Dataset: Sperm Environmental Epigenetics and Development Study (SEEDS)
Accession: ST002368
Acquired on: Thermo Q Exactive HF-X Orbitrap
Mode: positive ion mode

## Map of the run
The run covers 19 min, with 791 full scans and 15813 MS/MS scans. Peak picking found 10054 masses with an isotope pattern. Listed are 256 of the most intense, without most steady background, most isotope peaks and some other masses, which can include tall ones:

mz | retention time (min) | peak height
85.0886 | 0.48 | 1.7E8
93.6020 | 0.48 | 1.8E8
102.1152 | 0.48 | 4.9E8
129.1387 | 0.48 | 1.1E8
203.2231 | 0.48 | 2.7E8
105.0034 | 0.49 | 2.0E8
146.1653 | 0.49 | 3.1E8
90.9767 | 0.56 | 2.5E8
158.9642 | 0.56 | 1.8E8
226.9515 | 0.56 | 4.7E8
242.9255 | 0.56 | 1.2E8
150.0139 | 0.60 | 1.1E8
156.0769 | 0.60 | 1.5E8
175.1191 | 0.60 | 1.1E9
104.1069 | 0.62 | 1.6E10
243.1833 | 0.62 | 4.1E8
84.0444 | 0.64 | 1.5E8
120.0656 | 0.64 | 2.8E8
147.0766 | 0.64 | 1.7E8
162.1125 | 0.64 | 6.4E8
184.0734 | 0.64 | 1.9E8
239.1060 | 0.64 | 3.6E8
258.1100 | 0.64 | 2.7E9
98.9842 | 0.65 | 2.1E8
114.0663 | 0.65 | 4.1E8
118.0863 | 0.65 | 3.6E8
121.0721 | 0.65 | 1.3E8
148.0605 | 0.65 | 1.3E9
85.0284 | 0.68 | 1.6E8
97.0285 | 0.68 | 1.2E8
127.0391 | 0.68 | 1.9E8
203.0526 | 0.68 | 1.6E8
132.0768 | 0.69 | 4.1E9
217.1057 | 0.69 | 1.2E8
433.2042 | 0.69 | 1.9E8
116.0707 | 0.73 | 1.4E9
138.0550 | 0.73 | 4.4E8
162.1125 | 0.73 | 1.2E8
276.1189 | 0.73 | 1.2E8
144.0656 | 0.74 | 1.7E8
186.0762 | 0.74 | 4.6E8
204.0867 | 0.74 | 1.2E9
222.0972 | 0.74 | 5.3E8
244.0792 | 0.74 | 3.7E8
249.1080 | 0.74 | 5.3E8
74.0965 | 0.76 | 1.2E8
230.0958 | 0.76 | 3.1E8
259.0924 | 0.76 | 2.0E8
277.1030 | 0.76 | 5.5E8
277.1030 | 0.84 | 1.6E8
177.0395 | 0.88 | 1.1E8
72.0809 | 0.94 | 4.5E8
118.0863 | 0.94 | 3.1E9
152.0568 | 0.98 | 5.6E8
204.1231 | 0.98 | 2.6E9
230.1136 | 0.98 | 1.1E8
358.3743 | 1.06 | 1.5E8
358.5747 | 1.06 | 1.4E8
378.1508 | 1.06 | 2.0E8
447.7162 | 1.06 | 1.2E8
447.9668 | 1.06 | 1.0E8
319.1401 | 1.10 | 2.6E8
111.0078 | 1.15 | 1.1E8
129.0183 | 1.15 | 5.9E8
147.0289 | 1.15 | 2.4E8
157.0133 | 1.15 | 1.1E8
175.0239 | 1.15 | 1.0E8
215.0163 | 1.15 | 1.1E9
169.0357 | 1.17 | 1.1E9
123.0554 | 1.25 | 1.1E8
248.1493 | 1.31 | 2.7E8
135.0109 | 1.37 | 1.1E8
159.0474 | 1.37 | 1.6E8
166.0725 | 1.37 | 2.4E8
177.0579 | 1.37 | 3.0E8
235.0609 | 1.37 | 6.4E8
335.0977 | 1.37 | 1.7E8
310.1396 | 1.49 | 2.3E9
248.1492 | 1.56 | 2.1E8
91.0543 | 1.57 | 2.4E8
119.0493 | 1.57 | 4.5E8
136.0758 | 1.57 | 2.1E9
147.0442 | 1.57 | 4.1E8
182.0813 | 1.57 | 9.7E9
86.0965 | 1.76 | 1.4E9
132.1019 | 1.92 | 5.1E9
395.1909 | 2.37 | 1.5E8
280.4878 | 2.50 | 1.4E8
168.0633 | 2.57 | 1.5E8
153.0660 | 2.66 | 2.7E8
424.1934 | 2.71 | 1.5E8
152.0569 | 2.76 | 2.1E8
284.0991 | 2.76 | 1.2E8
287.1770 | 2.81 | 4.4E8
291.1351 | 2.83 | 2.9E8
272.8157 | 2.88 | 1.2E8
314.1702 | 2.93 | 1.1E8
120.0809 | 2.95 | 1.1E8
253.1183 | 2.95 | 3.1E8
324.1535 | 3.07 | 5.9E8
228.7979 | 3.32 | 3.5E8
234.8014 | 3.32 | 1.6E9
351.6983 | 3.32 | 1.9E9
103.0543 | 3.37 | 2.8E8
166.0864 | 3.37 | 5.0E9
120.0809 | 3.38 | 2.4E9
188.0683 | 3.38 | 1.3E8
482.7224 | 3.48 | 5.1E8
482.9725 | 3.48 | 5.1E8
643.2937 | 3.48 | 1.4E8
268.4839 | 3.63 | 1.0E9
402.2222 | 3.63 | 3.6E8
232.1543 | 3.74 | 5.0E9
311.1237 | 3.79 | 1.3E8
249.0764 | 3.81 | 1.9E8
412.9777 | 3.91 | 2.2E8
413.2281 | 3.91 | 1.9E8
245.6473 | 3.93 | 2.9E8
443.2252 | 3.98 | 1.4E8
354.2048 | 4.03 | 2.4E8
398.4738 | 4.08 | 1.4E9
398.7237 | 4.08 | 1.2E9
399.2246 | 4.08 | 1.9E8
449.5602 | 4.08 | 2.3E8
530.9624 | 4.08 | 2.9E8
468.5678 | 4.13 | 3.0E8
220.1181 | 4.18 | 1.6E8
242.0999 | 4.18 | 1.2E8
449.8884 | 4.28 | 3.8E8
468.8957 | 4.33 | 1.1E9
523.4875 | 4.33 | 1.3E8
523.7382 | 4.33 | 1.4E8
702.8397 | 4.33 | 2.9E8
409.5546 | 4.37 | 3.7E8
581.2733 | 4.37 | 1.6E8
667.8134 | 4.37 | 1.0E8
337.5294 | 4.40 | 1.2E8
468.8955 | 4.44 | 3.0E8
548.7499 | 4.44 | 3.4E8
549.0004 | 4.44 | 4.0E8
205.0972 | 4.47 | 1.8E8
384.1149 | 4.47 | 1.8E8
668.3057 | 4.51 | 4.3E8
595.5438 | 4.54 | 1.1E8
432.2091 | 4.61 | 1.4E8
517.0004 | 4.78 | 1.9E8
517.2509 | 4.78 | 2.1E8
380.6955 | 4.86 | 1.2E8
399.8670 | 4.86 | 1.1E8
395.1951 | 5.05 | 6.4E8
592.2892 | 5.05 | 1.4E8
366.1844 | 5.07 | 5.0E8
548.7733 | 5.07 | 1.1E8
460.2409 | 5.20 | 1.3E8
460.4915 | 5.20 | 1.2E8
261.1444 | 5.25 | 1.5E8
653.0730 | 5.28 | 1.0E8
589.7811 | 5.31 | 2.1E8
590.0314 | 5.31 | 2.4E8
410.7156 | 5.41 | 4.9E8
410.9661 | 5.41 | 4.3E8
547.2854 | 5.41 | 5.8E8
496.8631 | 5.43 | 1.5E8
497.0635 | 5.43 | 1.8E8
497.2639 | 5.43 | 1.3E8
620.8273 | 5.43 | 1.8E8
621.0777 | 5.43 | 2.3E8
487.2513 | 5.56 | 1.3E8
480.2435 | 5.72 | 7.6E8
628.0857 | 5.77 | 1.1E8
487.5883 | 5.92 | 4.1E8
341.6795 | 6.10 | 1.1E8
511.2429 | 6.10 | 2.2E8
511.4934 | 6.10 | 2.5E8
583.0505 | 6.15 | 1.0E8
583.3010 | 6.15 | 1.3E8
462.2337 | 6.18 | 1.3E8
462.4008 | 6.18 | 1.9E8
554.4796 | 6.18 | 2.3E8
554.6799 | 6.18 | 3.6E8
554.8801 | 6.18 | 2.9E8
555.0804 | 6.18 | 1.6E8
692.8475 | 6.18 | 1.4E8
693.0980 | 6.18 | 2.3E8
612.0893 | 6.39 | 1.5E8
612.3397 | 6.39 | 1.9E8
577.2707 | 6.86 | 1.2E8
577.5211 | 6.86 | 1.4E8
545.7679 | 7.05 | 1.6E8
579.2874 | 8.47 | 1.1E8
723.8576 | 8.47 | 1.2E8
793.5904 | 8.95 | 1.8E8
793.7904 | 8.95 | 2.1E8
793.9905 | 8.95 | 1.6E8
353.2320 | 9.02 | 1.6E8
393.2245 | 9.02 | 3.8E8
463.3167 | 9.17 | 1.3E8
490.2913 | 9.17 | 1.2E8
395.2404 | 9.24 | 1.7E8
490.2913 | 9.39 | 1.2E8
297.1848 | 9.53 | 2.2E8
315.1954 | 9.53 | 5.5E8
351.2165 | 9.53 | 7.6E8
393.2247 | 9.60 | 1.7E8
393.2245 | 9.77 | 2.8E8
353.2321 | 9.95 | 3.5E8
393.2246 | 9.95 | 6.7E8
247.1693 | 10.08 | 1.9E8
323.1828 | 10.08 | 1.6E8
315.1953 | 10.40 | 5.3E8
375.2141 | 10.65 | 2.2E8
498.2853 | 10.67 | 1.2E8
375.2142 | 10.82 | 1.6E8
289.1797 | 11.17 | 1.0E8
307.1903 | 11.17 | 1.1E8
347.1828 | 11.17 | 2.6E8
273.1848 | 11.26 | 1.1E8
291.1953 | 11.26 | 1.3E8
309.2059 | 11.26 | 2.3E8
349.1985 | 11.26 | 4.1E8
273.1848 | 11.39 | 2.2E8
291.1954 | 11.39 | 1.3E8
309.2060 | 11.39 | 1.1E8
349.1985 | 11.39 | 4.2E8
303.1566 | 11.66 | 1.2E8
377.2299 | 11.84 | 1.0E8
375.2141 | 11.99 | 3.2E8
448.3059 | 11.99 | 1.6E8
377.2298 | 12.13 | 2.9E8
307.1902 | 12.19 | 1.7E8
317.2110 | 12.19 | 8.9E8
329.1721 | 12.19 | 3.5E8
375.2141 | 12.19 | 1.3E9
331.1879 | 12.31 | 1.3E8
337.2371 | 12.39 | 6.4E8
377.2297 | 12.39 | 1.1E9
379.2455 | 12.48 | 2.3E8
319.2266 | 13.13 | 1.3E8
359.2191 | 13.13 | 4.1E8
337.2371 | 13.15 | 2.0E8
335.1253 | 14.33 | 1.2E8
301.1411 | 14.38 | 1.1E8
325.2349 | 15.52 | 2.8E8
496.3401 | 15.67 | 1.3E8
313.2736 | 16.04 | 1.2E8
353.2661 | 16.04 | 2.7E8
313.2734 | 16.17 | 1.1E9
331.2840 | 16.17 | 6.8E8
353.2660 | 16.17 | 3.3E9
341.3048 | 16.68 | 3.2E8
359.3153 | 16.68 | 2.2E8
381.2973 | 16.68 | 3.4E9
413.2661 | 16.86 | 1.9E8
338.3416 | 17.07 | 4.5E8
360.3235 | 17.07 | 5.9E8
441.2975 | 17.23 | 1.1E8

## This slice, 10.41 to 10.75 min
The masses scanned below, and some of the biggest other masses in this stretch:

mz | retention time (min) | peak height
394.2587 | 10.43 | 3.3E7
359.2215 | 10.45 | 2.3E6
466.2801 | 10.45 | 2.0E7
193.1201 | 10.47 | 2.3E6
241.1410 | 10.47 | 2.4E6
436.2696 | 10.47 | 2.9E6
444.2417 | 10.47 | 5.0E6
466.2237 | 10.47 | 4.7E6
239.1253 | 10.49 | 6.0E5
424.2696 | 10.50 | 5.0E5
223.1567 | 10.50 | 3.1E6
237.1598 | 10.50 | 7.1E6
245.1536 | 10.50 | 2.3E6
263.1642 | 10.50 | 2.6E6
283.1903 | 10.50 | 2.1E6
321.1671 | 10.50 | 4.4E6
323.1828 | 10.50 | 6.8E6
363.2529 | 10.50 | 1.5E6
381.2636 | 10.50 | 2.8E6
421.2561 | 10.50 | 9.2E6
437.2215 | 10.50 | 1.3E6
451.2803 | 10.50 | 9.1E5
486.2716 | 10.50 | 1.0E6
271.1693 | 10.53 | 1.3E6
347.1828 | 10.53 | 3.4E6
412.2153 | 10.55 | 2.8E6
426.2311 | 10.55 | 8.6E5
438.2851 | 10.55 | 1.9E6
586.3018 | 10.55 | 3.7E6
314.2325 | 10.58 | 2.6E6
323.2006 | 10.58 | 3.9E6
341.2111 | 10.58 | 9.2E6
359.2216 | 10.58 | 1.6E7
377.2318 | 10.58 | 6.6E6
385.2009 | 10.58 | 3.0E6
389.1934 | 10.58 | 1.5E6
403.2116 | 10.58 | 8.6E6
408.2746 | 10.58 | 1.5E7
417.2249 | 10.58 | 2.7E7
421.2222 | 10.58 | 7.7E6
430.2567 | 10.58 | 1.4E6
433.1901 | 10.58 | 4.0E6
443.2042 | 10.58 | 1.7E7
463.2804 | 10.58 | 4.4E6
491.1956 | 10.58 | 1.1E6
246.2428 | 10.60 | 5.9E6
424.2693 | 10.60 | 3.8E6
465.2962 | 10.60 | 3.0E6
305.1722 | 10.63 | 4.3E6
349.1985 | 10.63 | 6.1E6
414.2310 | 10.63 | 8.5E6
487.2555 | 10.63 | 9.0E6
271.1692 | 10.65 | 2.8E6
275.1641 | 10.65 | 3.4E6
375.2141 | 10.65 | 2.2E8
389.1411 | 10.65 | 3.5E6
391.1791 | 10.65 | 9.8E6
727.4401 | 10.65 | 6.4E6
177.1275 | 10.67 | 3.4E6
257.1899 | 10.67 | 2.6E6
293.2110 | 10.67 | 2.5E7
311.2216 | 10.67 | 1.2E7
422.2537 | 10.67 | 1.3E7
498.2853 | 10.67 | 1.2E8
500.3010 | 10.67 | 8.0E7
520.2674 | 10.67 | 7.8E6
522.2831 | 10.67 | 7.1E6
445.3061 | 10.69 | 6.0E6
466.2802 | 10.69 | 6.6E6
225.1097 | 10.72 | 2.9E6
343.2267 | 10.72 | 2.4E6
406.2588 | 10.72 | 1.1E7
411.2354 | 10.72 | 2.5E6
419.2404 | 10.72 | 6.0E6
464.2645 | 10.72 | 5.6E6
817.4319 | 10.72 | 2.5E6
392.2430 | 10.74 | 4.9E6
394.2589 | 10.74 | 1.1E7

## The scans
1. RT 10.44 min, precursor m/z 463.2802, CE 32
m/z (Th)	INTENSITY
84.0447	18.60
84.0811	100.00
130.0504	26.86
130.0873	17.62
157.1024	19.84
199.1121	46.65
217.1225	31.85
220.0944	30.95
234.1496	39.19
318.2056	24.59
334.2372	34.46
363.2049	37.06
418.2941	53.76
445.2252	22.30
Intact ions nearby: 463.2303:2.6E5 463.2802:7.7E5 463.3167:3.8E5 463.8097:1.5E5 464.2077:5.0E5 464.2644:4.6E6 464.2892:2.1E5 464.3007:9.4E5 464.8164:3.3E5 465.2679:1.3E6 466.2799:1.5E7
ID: Tentative composition C25H39N2O6+. This ion alone may not settle the call. Estimated probability 0.55. The spectrum may be mixed.
Peaks: 84.0447 C4H6NO+; 84.0811 C5H10N+; 130.0504 C5H8NO3+; 130.0873 C6H12NO2+; 199.1121 C14H15O+; 217.1225 C14H17O2+; 234.1496 C14H20NO2+; 318.2056 C19H28NO3+; 334.2372 C20H32NO3+; 363.2049 C20H29NO5+•

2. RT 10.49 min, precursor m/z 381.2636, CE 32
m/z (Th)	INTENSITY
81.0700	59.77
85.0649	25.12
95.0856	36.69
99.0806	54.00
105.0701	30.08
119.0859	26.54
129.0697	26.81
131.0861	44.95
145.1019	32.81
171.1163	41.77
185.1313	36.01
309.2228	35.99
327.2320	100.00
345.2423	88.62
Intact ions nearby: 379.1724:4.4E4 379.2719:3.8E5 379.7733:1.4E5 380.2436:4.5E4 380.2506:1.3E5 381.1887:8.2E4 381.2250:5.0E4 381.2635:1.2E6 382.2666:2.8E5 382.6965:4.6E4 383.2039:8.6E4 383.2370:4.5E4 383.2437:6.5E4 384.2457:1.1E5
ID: Composition C22H37O5+; not identified further. Estimated probability 1.00.
Peaks: 81.0700 C6H9+; 85.0649 C5H9O+; 95.0856 C7H11+; 99.0806 C6H11O+; 105.0701 C8H9+; 119.0859 C9H11+; 129.0697 C10H9+; 131.0861 C10H11+; 145.1019 C11H13+; 171.1163 C13H15+; 327.2320 C22H31O2+; 345.2423 C22H33O3+

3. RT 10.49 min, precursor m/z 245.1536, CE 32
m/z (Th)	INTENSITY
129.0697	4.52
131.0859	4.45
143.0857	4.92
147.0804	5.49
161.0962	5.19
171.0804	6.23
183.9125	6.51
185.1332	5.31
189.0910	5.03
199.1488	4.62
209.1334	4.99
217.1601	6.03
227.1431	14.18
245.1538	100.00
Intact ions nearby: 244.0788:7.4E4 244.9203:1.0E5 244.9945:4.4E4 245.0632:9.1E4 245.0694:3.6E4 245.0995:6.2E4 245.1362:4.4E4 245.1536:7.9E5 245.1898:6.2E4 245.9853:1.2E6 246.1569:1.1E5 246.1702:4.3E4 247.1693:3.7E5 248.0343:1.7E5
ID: Composition C16H21O2+; not identified further. Estimated probability 0.97.
Peaks: 129.0697 C10H9+; 131.0859 C10H11+; 143.0857 C11H11+; 147.0804 C10H11O+; 161.0962 C11H13O+; 171.0804 C12H11O+; 185.1332 C14H17+; 189.0910 C12H13O2+; 199.1488 C15H19+; 209.1334 C16H17+; 227.1431 C16H19O+; 245.1538 precursor

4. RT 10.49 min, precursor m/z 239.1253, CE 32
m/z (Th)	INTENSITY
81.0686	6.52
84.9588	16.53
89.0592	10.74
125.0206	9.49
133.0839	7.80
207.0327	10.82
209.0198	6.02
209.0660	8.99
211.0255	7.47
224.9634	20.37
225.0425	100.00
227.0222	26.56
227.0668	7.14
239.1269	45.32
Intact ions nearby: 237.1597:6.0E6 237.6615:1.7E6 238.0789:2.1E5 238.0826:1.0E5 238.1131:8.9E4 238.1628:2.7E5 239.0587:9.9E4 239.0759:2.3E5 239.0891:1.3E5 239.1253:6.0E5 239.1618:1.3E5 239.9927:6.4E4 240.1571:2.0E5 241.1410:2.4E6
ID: Likely siloxane background ion. Estimated probability 0.95.

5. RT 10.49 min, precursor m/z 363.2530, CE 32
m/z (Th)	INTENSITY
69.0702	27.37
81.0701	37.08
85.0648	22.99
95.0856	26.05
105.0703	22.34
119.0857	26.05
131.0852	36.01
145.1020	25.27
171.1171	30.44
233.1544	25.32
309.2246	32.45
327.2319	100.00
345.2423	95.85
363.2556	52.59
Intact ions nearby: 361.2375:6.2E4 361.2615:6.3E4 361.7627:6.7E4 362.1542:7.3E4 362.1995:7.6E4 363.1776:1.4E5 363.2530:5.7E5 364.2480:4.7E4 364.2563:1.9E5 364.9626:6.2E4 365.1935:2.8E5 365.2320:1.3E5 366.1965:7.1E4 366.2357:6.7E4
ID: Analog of Alfaxalone (CC(=O)C1CCC2C3CCC4CC(O)CCC4(C)C3C(=O)CC12C); mass difference +30.0106, +CH2O. So [M+H]+ of C22H34O4. The scaffold is a hypothesis.
Peaks: 69.0702 C5H9+; 81.0701 C6H9+; 85.0648 C5H9O+; 95.0856 C7H11+; 105.0703 C8H9+; 119.0857 C9H11+; 131.0852 C10H11+; 145.1020 C11H13+; 171.1171 C13H15+; 327.2319 C22H31O2+; 345.2423 C22H33O3+; 363.2556 precursor

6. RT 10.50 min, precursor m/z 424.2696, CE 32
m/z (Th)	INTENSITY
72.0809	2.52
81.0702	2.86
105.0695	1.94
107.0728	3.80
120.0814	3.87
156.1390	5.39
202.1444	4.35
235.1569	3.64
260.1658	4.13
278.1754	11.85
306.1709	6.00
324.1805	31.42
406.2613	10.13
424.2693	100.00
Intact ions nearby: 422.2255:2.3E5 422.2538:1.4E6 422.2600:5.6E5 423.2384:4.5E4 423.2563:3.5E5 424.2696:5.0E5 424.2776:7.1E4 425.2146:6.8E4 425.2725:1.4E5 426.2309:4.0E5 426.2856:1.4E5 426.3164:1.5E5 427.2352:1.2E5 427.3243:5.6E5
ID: Tentative composition C23H38NO6+. Estimated probability 0.65.
Peaks: 72.0809 C4H10N+; 81.0702 C6H9+; 105.0695 C8H9+; 107.0728 C7H9N+•; 120.0814 C8H10N+; 156.1390 C9H18NO+; 202.1444 C10H20NO3+; 235.1569 C14H21NO2+•; 278.1754 C16H24NO3+; 306.1709 C17H24NO4+; 324.1805 C17H26NO5+; 424.2693 precursor

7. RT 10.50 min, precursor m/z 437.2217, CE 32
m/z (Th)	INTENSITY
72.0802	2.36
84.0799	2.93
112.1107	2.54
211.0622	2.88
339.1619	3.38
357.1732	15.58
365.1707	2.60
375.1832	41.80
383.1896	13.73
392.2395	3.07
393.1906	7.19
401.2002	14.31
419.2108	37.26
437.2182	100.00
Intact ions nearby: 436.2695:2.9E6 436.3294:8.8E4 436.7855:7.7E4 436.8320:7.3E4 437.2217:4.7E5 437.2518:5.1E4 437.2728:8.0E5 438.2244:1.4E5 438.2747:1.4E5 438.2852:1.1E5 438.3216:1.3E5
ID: Losses from the precursor: H2O to 419.2108, 2 H2O to 401.2002, 3 H2O to 383.1896. The spectrum may be mixed.

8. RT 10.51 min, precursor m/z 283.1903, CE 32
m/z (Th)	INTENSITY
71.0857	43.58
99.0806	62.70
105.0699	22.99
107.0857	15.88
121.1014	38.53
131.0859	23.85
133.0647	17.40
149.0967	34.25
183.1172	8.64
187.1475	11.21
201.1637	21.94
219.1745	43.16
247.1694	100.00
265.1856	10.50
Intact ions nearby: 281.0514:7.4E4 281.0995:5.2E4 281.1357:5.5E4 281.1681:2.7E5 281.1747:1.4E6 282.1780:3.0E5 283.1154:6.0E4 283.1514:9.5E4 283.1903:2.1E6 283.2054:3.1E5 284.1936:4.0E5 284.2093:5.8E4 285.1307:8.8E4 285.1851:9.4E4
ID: C16H27O4+; most likely C16H26O4 as [M+H]+. No structure assigned. Estimated probability 0.86.
Ranked candidates: CCCCCC(=O)CCC1C(O)CC2OC(=O)CCC21 as [M+H]+ (in silico): 0.09; CCCCCC(=O)CCC1C(O)CC(O)C1CCC(=O)O as [M+H-H2O]+: 0.05; none of these: 0.86
Peaks: 71.0857 C5H11+; 99.0806 C6H11O+; 105.0699 C8H9+; 107.0857 C8H11+; 121.1014 C9H13+; 131.0859 C10H11+; 133.0647 C9H9O+; 149.0967 C10H13O+; 183.1172 C14H15+; 187.1475 C14H19+; 201.1637 C15H21+; 219.1745 C15H23O+; 247.1694 C16H23O2+

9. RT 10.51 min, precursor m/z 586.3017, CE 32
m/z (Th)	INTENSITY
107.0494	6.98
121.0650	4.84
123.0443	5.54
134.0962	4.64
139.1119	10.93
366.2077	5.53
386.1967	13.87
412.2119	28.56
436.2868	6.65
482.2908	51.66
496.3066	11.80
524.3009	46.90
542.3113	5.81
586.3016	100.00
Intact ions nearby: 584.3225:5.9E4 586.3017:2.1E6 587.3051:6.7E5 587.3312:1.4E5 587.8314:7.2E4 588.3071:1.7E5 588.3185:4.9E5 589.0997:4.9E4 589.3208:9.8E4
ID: Losses from the precursor: CO2 to 542.3113. By mass alone: 139.1119 C9H15O+, 134.0962 C9H12N+, 123.0443 C7H7O2+, 121.0650 C8H9O+, 107.0494 C7H7O+.

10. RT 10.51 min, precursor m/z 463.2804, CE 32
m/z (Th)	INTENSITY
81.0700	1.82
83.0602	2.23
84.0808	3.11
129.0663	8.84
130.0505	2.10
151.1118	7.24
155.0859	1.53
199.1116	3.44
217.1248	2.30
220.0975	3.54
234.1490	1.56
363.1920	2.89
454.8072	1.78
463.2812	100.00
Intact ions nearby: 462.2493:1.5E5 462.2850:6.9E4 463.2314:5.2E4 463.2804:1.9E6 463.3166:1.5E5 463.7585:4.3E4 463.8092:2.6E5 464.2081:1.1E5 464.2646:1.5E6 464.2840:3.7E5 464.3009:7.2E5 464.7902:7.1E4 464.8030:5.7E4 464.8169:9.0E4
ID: Tentative composition C25H39N2O6+. Estimated probability 0.50.
Peaks: 81.0700 C6H9+; 83.0602 C4H7N2+; 84.0808 C5H10N+; 129.0663 C5H9N2O2+; 130.0505 C5H8NO3+; 151.1118 C10H15O+; 155.0859 C12H11+; 199.1116 C14H15O+; 220.0975 C12H14NO3+; 234.1490 C14H20NO2+; 363.1920 C19H27N2O5+; 463.2812 precursor

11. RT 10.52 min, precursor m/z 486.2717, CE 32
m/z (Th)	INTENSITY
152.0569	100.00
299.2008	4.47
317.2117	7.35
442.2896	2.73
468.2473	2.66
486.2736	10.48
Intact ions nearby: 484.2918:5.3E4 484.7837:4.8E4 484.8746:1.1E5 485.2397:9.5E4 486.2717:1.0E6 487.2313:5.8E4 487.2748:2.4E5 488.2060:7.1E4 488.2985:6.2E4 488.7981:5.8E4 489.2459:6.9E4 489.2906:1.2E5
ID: Tentative composition C25H36N5O5+. Estimated probability 0.66.
Peaks: 152.0569 C5H6N5O+; 299.2008 C20H27O2+; 317.2117 C20H29O3+; 486.2736 precursor

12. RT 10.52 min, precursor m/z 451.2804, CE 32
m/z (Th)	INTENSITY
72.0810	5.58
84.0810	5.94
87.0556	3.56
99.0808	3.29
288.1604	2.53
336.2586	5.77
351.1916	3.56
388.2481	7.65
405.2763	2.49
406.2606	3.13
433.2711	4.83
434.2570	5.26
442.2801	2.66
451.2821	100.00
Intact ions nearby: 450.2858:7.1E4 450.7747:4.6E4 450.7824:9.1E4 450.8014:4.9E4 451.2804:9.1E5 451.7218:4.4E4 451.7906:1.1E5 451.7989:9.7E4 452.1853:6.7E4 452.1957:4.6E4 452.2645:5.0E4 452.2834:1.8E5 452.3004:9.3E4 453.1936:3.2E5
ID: Tentative composition C24H39N2O6+. A better scan would help confirm this. Estimated probability 0.86.
Peaks: 72.0810 C4H10N+; 84.0810 C5H10N+; 87.0556 C3H7N2O+; 99.0808 C6H11O+; 288.1604 C17H22NO3+; 351.1916 C18H27N2O5+; 388.2481 C23H34NO4+; 405.2763 C23H37N2O4+; 406.2606 C23H36NO5+; 433.2711 C24H37N2O5+; 451.2821 precursor

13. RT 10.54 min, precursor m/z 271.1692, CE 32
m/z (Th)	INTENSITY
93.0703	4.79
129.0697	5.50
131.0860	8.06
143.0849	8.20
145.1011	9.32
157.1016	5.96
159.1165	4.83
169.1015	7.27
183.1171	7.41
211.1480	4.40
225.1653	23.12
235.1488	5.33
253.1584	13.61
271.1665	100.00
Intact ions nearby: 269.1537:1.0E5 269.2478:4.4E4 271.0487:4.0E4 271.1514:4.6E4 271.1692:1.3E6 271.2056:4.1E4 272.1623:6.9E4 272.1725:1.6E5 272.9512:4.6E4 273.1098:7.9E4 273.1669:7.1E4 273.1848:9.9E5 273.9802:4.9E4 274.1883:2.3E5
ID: Losses from the precursor: H2O to 253.1584, 2 H2O to 235.1488, C2H4O2 to 211.1480. By mass alone: 169.1015 C13H13+, 159.1165 C12H15+, 157.1016 C12H13+, 145.1011 C11H13+, 131.0860 C10H11+, 129.0697 C10H9+, 93.0703 C7H9+.

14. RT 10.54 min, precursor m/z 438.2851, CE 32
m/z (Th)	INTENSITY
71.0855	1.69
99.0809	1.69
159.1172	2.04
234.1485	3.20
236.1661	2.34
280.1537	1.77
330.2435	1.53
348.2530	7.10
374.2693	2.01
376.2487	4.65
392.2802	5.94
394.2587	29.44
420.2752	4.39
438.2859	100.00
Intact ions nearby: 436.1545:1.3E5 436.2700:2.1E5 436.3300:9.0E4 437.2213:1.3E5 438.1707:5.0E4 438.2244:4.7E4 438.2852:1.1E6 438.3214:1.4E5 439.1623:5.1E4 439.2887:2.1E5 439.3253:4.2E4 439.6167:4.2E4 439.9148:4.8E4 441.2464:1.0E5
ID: Composition C24H40NO6+; not identified further. Estimated probability 0.98. Likely class: Carboxylic acids and derivatives.
Peaks: 71.0855 C5H11+; 99.0809 C6H11O+; 159.1172 C12H15+; 234.1485 C14H20NO2+; 280.1537 C15H22NO4+; 330.2435 C21H32NO2+; 348.2530 C21H34NO3+; 374.2693 C23H36NO3+; 376.2487 C22H34NO4+; 392.2802 C23H38NO4+; 394.2587 C22H36NO5+; 420.2752 C24H38NO5+; 438.2859 precursor

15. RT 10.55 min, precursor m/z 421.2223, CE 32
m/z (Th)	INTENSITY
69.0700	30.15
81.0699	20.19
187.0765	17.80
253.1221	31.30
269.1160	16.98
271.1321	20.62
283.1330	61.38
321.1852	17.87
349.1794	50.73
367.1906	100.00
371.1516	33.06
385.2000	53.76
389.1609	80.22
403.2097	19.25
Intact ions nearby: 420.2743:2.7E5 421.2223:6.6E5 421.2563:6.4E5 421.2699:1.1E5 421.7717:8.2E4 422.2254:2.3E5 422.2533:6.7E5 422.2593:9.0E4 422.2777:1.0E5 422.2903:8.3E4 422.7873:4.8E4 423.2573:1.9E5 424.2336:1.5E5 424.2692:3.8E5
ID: Composition C23H33O7+; not identified further. The spectrum may be mixed.

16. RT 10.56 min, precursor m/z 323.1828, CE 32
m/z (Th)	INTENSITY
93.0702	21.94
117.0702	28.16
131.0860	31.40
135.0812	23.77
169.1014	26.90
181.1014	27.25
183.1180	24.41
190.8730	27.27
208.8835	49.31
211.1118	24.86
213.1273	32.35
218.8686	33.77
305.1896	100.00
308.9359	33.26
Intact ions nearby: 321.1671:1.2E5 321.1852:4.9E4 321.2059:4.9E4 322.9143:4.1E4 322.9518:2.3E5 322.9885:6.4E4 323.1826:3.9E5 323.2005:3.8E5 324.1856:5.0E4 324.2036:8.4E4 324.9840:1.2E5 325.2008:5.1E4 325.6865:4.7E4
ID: By mass alone: 169.1014 C13H13+, 131.0860 C10H11+, 117.0702 C9H9+, 93.0702 C7H9+. The spectrum may be mixed.

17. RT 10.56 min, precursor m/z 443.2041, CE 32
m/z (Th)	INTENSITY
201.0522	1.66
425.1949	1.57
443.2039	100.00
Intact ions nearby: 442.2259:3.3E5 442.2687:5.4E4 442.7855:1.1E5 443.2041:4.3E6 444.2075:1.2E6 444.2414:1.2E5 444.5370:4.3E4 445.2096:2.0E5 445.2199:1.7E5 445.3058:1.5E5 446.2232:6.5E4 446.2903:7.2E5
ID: Appears at about the same time as scan 15, and together they fit one molecule, C23H32O7, as [M+H]+ there and [M+Na]+ here. So this ion is probably C23H32NaO7+.
Peaks: 201.0522 C10H10NaO3+; 425.1949 C23H30NaO6+; 443.2039 precursor

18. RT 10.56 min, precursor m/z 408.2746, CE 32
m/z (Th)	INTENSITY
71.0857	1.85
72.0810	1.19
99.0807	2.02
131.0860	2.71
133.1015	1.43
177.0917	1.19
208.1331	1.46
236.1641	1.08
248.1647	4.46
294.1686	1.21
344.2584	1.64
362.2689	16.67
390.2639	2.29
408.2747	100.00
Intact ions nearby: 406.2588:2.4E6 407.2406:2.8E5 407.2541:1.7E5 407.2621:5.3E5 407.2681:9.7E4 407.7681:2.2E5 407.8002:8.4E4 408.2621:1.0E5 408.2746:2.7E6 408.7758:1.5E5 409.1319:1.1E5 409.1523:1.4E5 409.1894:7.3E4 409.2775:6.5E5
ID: C23H38NO5+; most likely C23H37NO5 as [M+H]+. No structure assigned. Estimated probability 0.86.
Peaks: 71.0857 C5H11+; 72.0810 C4H10N+; 99.0807 C6H11O+; 131.0860 C10H11+; 133.1015 C10H13+; 177.0917 C11H13O2+; 208.1331 C12H18NO2+; 236.1641 C14H22NO2+; 248.1647 C15H22NO2+; 344.2584 C22H34NO2+; 362.2689 C22H36NO3+; 390.2639 C23H36NO4+; 408.2747 precursor

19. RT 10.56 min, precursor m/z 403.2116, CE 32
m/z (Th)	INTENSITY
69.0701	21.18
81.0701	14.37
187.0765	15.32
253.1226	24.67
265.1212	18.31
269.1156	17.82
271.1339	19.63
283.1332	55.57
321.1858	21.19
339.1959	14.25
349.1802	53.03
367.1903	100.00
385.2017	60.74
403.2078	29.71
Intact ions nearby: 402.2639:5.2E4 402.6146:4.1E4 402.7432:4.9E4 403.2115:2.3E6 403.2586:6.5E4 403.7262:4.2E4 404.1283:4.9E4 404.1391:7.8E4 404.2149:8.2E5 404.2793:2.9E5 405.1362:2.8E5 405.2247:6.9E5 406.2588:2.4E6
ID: Appears at about the same time as scan 15, and the two masses fit one molecule, C23H32O7, as [M+H]+ there and [M+H-H2O]+ here. The ion is then C23H31O6+.
Peaks: 69.0701 C5H9+; 81.0701 C6H9+; 187.0765 C12H11O2+; 253.1226 C17H17O2+; 271.1339 C17H19O3+; 283.1332 C18H19O3+; 321.1858 C22H25O2+; 339.1959 C22H27O3+; 349.1802 C23H25O3+; 367.1903 C23H27O4+; 385.2017 C23H29O5+; 403.2078 precursor

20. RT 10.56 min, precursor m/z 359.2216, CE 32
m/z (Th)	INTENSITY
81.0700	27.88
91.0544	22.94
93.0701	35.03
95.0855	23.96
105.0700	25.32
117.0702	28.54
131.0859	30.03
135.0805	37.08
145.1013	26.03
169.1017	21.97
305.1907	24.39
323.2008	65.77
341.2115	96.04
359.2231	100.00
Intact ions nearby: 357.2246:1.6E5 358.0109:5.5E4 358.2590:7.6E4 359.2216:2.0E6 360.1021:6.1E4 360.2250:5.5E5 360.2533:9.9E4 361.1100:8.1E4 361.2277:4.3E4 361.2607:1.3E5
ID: Composition C22H31O4+; not identified further. Estimated probability 1.00.
Peaks: 81.0700 C6H9+; 91.0544 C7H7+; 93.0701 C7H9+; 95.0855 C7H11+; 105.0700 C8H9+; 117.0702 C9H9+; 131.0859 C10H11+; 135.0805 C9H11O+; 145.1013 C11H13+; 169.1017 C13H13+; 305.1907 C22H25O+; 323.2008 C22H27O2+; 341.2115 C22H29O3+; 359.2231 precursor

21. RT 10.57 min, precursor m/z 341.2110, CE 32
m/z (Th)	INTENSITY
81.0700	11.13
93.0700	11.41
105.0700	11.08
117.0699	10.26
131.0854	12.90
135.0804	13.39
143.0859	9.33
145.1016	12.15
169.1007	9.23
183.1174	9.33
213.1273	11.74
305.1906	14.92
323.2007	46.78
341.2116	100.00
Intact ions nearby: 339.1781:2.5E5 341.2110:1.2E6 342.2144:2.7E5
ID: Comes out with scan 20, and together they fit one molecule, C22H30O4, as [M+H]+ there and [M+H-H2O]+ here. The ion is then C22H29O3+.
Peaks: 105.0700 C8H9+; 117.0699 C9H9+; 131.0854 C10H11+; 143.0859 C11H11+; 145.1016 C11H13+; 169.1007 C13H13+; 183.1174 C14H15+; 213.1273 C15H17O+; 305.1906 C22H25O+; 323.2007 C22H27O2+; 341.2116 precursor

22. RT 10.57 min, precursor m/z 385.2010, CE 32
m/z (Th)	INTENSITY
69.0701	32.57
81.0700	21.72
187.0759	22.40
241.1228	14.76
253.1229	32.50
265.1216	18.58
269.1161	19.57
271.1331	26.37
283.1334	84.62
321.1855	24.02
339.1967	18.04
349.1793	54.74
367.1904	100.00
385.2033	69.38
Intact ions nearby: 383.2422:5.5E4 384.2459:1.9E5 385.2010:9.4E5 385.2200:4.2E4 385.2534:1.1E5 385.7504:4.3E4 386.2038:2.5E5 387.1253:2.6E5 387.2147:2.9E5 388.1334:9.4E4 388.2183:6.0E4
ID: Comes out with scan 15, and together they fit one molecule, C23H32O7, as [M+H]+ there and [M+H-2H2O]+ here. So this ion is probably C23H29O5+.
Peaks: 69.0701 C5H9+; 81.0700 C6H9+; 187.0759 C12H11O2+; 241.1228 C16H17O2+; 253.1229 C17H17O2+; 265.1216 C18H17O2+; 271.1331 C17H19O3+; 283.1334 C18H19O3+; 321.1855 C22H25O2+; 339.1967 C22H27O3+; 349.1793 C23H25O3+; 367.1904 C23H27O4+; 385.2033 precursor

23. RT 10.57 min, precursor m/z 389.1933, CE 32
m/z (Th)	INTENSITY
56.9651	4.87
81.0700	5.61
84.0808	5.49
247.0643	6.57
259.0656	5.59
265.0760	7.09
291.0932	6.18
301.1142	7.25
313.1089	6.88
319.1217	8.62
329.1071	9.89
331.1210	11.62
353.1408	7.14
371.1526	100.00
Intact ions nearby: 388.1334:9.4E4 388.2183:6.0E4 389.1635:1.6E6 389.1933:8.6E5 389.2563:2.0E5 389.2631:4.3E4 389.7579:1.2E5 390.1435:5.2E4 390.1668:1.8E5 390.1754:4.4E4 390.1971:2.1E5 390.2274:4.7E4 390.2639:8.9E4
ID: Tentative composition C20H30NaO6+. This ion alone may not settle the call. The spectrum may be mixed.

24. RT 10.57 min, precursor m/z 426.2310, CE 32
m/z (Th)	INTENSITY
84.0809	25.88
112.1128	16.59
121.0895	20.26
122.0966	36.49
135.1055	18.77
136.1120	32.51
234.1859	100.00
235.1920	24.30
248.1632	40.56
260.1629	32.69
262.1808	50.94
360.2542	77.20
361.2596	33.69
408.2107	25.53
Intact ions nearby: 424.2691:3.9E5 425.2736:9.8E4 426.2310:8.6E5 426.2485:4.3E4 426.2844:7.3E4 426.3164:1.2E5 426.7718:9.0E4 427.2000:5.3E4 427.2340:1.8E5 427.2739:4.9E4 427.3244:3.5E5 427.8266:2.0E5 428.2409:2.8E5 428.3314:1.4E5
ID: By mass alone: 136.1120 C9H14N+, 122.0966 C8H12N+, 112.1128 C7H14N+, 84.0809 C5H10N+. Commonly read as 84.0809 (lysine or pipecolate immonium), though other structures fit.

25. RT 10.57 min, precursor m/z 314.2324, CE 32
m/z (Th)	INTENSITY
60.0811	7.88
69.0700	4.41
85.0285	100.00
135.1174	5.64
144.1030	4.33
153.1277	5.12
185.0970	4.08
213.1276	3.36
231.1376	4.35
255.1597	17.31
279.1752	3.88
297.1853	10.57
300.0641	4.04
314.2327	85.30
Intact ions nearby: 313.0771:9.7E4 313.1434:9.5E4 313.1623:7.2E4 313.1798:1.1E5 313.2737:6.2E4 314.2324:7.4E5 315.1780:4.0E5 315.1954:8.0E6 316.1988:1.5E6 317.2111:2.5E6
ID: [M+H]+ of CAR 10:1, C17H31NO4 (rule-based lipid annotation).
Peaks: 60.0811 C3H10N+; 69.0700 C5H9+; 85.0285 C4H5O2+; 135.1174 C10H15+; 144.1030 C7H14NO2+; 153.1277 C10H17O+; 255.1597 C14H23O4+; 314.2327 precursor

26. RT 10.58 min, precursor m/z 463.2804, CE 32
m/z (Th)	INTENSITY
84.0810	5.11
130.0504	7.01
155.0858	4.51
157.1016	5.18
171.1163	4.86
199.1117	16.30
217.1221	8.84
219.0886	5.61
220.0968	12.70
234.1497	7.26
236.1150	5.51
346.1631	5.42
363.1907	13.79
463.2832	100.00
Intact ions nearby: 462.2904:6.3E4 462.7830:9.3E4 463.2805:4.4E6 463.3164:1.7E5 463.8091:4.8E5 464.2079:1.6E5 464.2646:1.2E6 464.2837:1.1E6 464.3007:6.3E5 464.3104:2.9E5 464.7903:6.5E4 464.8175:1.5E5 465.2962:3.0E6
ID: By mass alone: 157.1016 C12H13+, 155.0858 C12H11+, 130.0504 C5H8NO3+, 84.0810 C5H10N+. Commonly read as 84.0810 (lysine or pipecolate immonium), though other structures fit.

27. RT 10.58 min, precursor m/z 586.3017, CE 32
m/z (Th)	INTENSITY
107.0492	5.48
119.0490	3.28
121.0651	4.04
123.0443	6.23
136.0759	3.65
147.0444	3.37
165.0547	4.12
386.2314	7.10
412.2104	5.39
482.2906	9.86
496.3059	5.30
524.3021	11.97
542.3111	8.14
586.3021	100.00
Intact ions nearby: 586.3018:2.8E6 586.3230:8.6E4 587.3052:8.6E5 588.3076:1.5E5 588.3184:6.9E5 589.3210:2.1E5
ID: Losses from the precursor: CO2 to 542.3111. By mass alone: 136.0759 C8H10NO+, 123.0443 C7H7O2+, 121.0651 C8H9O+, 107.0492 C7H7O+. Commonly read as 136.0759 (tyrosine immonium), though other structures fit.

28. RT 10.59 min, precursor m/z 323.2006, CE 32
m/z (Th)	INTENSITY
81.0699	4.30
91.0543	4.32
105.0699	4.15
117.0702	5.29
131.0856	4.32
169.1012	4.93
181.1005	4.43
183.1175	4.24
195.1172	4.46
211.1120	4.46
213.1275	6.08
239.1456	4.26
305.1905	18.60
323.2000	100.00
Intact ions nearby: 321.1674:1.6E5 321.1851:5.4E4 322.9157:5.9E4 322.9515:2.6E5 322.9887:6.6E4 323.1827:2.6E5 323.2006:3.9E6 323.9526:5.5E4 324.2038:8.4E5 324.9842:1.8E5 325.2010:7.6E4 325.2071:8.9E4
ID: Comes out with scan 20, and together they fit one molecule, C22H30O4, as [M+H]+ there and [M+H-2H2O]+ here. So this ion is probably C22H27O2+.
Peaks: 81.0699 C6H9+; 91.0543 C7H7+; 105.0699 C8H9+; 117.0702 C9H9+; 131.0856 C10H11+; 169.1012 C13H13+; 181.1005 C14H13+; 183.1175 C14H15+; 195.1172 C15H15+; 211.1120 C15H15O+; 213.1275 C15H17O+; 305.1905 C22H25O+; 323.2000 precursor

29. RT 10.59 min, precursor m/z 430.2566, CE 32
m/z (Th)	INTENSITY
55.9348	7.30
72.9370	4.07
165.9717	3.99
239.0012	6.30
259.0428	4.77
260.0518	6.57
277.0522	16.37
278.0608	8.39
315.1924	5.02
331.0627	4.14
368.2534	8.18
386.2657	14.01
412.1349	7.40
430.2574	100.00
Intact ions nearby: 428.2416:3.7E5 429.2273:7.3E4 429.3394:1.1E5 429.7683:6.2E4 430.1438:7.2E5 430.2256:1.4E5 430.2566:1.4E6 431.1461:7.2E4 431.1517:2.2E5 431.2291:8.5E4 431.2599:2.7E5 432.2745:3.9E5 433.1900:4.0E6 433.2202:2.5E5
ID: Comes out with scan 18, and together they fit one molecule, C23H37NO5, as [M+H]+ there and [M+Na]+ here. So this ion is probably C23H37NNaO5+.

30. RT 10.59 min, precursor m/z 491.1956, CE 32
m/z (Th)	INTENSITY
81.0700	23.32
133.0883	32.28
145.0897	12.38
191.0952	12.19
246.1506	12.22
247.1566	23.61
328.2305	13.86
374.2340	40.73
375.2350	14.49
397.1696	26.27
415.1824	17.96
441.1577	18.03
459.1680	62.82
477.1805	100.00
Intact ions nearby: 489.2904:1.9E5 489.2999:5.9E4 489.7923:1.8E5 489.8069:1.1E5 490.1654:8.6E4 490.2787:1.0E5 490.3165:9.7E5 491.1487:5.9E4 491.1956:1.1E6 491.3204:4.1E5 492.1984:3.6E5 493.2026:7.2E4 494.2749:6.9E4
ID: By mass alone: 81.0700 C6H9+.

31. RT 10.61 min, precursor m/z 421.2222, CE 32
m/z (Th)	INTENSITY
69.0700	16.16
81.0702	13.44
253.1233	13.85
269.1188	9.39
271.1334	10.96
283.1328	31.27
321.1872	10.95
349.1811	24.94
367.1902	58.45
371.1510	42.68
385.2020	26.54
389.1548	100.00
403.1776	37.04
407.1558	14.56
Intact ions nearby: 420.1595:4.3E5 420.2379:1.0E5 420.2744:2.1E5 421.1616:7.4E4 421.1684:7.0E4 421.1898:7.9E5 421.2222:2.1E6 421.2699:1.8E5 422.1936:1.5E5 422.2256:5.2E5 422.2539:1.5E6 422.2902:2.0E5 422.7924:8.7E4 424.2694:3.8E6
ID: Composition C23H33O7+; not identified further.

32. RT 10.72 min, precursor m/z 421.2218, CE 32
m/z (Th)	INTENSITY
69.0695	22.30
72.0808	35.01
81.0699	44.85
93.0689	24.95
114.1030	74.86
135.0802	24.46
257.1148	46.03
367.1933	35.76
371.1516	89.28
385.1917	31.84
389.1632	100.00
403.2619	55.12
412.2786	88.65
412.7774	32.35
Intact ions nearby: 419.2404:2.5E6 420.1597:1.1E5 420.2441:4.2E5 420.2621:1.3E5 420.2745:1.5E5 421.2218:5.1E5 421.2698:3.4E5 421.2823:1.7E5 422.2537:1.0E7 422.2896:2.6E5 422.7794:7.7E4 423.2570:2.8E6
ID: By mass alone: 135.0802 C9H11O+, 114.1030 C5H12N3+, 81.0699 C6H9+, 72.0808 C4H10N+, 69.0695 C5H9+. The spectrum may be mixed.

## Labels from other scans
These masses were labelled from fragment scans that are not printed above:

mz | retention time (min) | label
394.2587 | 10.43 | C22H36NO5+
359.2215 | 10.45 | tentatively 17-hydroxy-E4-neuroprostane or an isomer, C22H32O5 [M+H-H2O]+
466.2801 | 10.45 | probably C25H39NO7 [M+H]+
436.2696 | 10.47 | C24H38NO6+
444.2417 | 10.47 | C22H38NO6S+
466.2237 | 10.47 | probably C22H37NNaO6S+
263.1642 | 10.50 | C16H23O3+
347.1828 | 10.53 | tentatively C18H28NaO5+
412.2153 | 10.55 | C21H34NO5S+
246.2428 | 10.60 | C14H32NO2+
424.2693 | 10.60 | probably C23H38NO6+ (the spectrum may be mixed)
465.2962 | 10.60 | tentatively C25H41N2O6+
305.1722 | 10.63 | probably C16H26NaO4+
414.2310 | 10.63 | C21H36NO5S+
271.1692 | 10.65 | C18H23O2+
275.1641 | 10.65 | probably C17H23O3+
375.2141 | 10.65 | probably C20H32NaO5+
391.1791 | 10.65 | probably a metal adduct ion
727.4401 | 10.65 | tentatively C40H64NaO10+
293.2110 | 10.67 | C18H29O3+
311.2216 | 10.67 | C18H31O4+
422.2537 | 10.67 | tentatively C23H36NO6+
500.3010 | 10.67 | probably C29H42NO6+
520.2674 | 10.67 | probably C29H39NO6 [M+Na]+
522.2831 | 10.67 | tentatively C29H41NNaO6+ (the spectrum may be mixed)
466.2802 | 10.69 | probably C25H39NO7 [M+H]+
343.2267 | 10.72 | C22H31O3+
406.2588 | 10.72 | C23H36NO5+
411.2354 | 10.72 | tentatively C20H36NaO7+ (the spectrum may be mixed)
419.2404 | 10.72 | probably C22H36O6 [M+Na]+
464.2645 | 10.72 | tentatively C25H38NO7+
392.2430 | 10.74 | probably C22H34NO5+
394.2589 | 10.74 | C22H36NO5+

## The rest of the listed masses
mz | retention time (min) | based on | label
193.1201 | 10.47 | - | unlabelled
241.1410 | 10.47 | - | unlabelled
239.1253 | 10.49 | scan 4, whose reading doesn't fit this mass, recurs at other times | unlabelled (perhaps background, or a peak's tail)
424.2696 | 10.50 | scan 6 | tentatively C23H38NO6+
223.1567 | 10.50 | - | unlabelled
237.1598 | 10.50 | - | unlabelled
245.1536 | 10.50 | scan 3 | C16H21O2+
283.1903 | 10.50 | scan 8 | probably C16H26O4 [M+H]+
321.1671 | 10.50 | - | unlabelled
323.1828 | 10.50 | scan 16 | unlabelled
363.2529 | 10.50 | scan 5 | probably C22H34O4 [M+H]+
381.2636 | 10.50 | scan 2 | C22H37O5+
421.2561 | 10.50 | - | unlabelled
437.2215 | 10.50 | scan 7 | unlabelled
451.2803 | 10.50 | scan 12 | tentatively C24H39N2O6+
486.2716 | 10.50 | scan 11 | tentatively C25H36N5O5+
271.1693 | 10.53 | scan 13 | unlabelled
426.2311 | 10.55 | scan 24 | unlabelled
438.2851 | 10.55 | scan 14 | C24H40NO6+
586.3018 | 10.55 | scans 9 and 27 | unlabelled
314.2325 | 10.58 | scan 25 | CAR 10:1, C17H31NO4 [M+H]+
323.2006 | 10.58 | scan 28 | C22H27O2+
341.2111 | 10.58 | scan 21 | C22H29O3+
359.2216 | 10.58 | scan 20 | C22H31O4+
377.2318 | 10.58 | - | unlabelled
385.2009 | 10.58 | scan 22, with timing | probably [M+H-2H2O]+ of the molecule that gives 421.2222 (C23H32O7)
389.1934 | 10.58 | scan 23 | tentatively C20H30NaO6+ (the spectrum may be mixed)
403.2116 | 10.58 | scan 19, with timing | probably [M+H-H2O]+ of the molecule that gives 421.2222 (C23H32O7)
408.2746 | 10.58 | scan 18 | probably C23H37NO5 [M+H]+
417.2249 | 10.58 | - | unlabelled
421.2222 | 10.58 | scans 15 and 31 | probably C23H33O7+ (the spectrum may be mixed), which with 443.2042, 403.2116 and 385.2009 fits [M+H]+ of C23H32O7
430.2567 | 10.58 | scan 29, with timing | probably [M+Na]+ of the molecule that gives 408.2746 (C23H37NO5)
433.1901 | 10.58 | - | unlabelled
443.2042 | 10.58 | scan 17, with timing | probably [M+Na]+ of the molecule that gives 421.2222 (C23H32O7)
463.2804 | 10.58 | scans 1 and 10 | tentatively C25H39N2O6+ (the spectrum may be mixed)
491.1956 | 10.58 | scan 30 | unlabelled
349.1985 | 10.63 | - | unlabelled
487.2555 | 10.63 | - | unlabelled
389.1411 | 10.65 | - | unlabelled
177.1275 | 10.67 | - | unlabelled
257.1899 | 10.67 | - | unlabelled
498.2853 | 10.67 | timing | probably [M+H]+ of the molecule that gives 520.2674 (C29H39NO6)
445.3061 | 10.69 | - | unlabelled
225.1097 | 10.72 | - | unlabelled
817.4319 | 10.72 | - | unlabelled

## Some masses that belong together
- At 10.58 min, 2 masses probably come from one molecule, C23H37NO5: 408.2746 [M+H]+ and 430.2567 [M+Na]+.
- At 10.58 min, 4 masses probably come from one molecule, C23H32O7: 421.2222 [M+H]+, 443.2042 [M+Na]+, 403.2116 [M+H-H2O]+ and 385.2009 [M+H-2H2O]+.
- At 10.67 min, 2 masses probably come from one molecule, C29H39NO6: 520.2674 [M+Na]+ and 498.2853 [M+H]+.